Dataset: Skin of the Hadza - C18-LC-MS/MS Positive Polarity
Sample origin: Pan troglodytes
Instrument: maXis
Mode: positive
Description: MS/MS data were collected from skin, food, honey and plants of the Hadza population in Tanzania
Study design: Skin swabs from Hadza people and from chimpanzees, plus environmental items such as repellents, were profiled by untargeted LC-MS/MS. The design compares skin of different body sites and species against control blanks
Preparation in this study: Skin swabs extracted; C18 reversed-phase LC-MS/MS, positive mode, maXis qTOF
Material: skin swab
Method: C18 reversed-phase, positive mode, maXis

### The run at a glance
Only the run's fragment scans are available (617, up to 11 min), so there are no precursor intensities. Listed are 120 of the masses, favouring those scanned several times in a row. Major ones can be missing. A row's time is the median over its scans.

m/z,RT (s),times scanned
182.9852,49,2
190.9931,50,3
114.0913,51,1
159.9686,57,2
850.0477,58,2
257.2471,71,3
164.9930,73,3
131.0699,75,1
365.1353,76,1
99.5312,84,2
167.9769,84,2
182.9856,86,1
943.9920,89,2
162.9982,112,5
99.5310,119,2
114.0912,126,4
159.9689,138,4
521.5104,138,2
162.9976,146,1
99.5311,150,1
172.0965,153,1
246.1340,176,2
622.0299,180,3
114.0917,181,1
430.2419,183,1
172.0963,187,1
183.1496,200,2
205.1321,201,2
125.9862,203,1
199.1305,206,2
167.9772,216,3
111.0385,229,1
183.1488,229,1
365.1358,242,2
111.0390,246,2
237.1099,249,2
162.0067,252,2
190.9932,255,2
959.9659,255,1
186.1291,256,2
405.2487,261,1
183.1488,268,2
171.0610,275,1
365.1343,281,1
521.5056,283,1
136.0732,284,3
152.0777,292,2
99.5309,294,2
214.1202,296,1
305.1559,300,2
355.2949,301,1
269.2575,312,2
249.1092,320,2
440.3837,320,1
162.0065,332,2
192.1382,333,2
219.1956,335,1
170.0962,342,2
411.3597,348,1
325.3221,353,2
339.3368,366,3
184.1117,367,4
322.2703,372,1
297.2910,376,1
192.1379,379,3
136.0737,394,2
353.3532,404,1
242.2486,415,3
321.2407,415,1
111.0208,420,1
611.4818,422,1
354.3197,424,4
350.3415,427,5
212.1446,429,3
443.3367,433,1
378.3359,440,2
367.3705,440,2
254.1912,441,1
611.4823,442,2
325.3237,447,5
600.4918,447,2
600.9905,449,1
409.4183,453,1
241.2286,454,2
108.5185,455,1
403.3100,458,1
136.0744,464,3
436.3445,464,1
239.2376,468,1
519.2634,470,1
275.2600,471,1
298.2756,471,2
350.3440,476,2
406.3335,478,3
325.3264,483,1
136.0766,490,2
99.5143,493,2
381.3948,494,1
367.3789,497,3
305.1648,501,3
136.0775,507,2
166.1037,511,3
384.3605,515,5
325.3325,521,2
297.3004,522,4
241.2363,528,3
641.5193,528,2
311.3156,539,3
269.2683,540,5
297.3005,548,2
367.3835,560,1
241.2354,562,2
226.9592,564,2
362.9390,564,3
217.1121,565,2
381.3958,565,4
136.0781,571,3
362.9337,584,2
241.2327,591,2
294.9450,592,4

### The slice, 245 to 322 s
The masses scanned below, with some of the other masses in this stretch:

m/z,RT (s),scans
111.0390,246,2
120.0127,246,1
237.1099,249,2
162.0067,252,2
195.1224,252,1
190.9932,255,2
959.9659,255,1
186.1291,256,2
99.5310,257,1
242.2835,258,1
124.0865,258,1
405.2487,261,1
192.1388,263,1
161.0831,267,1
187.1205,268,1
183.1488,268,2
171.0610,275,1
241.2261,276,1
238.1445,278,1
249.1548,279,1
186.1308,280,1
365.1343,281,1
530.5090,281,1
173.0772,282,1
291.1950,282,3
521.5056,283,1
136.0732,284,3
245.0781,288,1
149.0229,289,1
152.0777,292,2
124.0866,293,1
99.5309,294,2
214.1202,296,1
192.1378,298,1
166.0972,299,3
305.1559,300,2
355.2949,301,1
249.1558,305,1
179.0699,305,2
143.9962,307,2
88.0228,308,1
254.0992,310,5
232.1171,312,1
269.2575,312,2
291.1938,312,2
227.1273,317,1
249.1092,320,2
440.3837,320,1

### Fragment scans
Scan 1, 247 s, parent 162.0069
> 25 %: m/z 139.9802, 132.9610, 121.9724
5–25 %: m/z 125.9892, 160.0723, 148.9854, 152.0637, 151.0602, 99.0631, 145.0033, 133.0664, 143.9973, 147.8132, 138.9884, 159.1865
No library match. No confident formula. Neutral losses: H2O to 143.9973.

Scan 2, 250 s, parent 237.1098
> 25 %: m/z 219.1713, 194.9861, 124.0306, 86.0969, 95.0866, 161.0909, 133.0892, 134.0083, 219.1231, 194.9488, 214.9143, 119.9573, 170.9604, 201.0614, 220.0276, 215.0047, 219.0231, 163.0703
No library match. No confident formula. Small ions: 95.0866 C7H11+, 86.0969 C5H12N+.

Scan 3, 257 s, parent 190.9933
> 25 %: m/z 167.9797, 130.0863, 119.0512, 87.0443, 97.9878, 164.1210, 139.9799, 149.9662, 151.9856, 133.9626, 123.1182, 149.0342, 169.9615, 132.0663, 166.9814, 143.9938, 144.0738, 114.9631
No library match. No confident formula.

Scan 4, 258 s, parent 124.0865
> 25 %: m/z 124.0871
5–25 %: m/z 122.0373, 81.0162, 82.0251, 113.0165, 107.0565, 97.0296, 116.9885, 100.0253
Tentative composition C6H10N3+. This scan alone may not settle the call.

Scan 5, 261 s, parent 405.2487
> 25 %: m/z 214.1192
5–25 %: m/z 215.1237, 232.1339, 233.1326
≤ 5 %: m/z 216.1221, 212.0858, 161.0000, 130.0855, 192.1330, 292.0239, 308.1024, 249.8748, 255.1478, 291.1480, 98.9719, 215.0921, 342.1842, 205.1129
The ion is C20H37O8+. This scan alone may not settle the call. (p = 0.96)

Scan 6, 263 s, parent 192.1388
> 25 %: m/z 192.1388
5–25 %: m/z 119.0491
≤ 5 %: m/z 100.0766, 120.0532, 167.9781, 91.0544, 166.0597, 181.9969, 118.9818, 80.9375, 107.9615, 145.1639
[M+H]+ of C12H17NO: DEET, CCN(CC)C(=O)c1cccc(C)c1. (p = 0.91).
Annotated peaks:
  m/z 192.1388 precursor
  m/z 119.0491 C8H7O+ (piece *C(=O)c1cccc(C)c1)
  m/z 100.0766 C5H10NO+ (piece *C(=O)N(CC)CC)
  m/z 91.0544 C7H7+ (piece *c1cccc(C)c1)
Structure candidates for C12H17NO [M+H]+, most likely first:
  DEET, CCN(CC)C(=O)c1cccc(C)c1: 0.91
  other: 0.09

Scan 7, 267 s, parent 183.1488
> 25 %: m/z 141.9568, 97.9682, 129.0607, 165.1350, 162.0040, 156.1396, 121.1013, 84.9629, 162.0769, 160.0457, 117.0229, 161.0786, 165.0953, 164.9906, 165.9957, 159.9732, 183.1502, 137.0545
Tentative composition C10H19N2O+. This scan alone may not settle the call. Much of the strong signal is not assigned to this ion.

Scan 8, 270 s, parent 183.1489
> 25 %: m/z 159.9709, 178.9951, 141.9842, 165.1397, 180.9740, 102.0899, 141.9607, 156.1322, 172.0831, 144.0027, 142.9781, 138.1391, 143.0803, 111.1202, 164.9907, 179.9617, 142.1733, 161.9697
Tentative composition C10H19N2O+. This scan alone may not settle the call. Much of the strong signal is not assigned to this ion.

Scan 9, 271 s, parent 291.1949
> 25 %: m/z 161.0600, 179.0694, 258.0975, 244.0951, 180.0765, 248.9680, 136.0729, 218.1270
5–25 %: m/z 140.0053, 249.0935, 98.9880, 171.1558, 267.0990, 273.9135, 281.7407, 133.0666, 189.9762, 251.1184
Tentatively Octinoxate, CCCCC(CC)COC(=O)C=Cc1ccc(OC)cc1 (C18H26O3, [M+H]+). Much of the strong signal is not assigned to this ion.

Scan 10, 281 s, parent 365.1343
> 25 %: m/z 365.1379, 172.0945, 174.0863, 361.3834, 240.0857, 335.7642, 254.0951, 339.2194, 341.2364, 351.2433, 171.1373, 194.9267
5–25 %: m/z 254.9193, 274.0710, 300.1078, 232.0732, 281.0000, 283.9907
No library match. No confident formula. Neutral losses: C3H9NO2 to 274.0710. Small ions: 174.0863 C6H12N3O3+.

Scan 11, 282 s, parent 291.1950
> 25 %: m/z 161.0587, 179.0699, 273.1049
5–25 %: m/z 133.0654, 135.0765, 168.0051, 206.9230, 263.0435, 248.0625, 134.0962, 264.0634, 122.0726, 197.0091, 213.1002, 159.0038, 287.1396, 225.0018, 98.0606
Tentative composition C18H27O3+. Much of the strong signal is not assigned to this ion.

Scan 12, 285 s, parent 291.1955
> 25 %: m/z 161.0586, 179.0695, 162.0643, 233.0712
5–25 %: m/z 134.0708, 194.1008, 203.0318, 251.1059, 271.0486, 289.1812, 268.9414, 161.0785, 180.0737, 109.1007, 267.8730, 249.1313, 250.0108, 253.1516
The ion is C18H27O3+.

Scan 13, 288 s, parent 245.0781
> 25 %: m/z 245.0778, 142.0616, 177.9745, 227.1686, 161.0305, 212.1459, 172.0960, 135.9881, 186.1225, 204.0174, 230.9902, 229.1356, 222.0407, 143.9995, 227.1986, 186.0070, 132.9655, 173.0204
Tentative composition C12H14NaO4+. This ion alone may not settle the call. Much of the strong signal is not assigned to this ion.

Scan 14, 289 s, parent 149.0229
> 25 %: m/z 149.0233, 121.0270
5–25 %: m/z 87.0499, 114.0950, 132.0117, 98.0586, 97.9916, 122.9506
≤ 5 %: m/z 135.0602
Tentative composition C8H5O3+. This scan alone may not settle the call.

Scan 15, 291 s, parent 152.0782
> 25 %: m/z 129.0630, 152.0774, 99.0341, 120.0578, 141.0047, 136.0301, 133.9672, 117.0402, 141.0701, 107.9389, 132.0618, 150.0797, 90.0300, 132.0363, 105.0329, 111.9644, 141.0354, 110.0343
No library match. No confident formula. Neutral losses: H2O + NH3 to 117.0402.

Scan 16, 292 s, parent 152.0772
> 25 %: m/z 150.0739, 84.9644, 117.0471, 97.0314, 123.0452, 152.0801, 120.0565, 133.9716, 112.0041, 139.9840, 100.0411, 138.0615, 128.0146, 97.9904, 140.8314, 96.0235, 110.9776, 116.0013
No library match. No confident formula.

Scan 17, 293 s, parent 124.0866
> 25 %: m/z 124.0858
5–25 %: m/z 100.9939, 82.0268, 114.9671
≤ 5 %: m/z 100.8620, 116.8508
The ion is C6H10N3+. This scan alone may not settle the call.

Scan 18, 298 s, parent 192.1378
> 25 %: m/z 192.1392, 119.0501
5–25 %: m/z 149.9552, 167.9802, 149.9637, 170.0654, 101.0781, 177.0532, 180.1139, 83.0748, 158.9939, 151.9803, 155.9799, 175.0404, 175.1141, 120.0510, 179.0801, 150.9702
The ion is C12H18NO+. This scan alone may not settle the call.

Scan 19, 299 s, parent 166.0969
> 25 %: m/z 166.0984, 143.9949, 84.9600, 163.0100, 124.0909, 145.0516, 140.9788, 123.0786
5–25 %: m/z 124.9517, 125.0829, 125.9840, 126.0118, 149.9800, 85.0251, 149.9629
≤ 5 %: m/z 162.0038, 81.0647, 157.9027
Tentative composition C8H12N3O+. This scan alone may not settle the call. Much of the strong signal is not assigned to this ion.

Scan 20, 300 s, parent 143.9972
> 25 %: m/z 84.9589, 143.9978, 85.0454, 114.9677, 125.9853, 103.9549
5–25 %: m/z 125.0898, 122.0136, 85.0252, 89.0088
Reads as inorganic or metal-containing ion. This scan alone may not settle the call. (p = 0.67)

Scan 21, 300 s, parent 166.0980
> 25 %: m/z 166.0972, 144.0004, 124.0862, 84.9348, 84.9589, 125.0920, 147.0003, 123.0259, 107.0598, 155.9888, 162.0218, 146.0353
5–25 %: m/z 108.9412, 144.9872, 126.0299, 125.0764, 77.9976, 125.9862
Tentative composition C8H12N3O+. This scan alone may not settle the call. Much of the strong signal is not assigned to this ion.

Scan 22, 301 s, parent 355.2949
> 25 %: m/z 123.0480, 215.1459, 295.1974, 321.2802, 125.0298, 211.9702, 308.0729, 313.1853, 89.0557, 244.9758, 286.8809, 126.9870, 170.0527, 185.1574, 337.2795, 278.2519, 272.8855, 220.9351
Tentative composition C20H39N2O3+. This scan alone may not settle the call. Much of the strong signal is not assigned to this ion.

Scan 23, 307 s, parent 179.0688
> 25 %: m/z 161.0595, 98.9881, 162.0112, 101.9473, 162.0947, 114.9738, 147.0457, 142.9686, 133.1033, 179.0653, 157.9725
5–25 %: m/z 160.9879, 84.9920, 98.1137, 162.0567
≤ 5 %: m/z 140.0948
Tentative composition C8H12NaO3+. This spectrum alone may not be enough to confirm it. Much of the strong signal is not assigned to this ion.

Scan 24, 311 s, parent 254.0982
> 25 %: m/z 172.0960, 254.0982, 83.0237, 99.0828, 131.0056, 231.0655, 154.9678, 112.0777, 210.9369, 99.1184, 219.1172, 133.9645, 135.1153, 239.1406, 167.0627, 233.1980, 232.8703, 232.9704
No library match. No confident formula. Small ions: 99.1184 C7H15+.

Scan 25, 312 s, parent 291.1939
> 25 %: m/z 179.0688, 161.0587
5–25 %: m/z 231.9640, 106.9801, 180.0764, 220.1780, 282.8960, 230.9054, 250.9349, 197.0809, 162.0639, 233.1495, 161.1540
The ion is C18H27O3+. This scan alone may not settle the call.

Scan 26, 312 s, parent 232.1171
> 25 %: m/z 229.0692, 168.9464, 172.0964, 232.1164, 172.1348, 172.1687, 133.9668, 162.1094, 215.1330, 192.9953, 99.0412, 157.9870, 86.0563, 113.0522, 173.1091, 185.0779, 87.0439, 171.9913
Tentative composition C10H18NO5+. This spectrum alone may not be enough to confirm it. Much of the strong signal is not assigned to this ion.

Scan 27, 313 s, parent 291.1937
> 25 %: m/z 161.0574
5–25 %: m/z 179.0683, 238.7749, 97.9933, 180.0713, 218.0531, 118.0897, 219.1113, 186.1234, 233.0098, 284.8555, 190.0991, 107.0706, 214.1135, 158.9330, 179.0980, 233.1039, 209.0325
The ion is C18H27O3+. This scan alone may not settle the call. Much of the strong signal is not assigned to this ion.

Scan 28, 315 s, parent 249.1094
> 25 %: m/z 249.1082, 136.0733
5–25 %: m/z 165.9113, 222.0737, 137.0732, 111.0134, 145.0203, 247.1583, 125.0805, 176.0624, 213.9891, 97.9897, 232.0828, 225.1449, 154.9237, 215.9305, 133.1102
Tentative composition C12H18NaO4+. This ion alone may not settle the call.

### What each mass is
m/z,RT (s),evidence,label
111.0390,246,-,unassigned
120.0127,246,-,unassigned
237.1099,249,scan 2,unassigned
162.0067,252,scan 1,unassigned
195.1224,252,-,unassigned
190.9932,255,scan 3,unassigned
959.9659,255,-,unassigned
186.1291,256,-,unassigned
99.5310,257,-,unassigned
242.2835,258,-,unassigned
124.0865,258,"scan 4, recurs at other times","tentatively C6H10N3+ (perhaps background, or a peak's tail)"
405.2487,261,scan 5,probably C20H37O8+
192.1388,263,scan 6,"DEET, C12H17NO [M+H]+"
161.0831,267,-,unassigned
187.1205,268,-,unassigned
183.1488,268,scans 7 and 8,tentatively C10H19N2O+ (the spectrum may be mixed)
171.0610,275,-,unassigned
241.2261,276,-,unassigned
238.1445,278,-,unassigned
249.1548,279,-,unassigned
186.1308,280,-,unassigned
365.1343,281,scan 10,unassigned
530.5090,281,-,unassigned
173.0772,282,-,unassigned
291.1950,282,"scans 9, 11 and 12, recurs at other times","tentatively Octinoxate, C18H26O3 [M+H]+ (the spectrum may be mixed), usually a lab contaminant (perhaps background, or a peak's tail)"
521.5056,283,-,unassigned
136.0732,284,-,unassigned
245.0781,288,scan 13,tentatively C12H14NaO4+ (the spectrum may be mixed)
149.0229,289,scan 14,tentatively C8H5O3+
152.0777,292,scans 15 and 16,unassigned
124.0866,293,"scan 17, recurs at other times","probably C6H10N3+ (perhaps background, or a peak's tail)"
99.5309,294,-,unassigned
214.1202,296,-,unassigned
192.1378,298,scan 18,probably C12H18NO+
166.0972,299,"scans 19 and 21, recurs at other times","tentatively C8H12N3O+ (the spectrum may be mixed) (perhaps background, or a peak's tail)"
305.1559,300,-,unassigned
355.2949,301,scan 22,tentatively C20H39N2O3+ (the spectrum may be mixed)
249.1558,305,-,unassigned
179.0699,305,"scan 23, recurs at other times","tentatively C8H12NaO3+ (the spectrum may be mixed) (perhaps background, or a peak's tail)"
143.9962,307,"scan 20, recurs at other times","probably an inorganic or metal-containing ion (perhaps background, or a peak's tail)"
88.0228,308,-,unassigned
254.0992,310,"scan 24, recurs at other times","unassigned (perhaps background, or a peak's tail)"
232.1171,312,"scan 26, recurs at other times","tentatively C10H18NO5+ (the spectrum may be mixed) (perhaps background, or a peak's tail)"
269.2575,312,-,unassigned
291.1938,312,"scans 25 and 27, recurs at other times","probably C18H27O3+ (perhaps background, or a peak's tail)"
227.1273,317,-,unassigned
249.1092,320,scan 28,tentatively C12H18NaO4+
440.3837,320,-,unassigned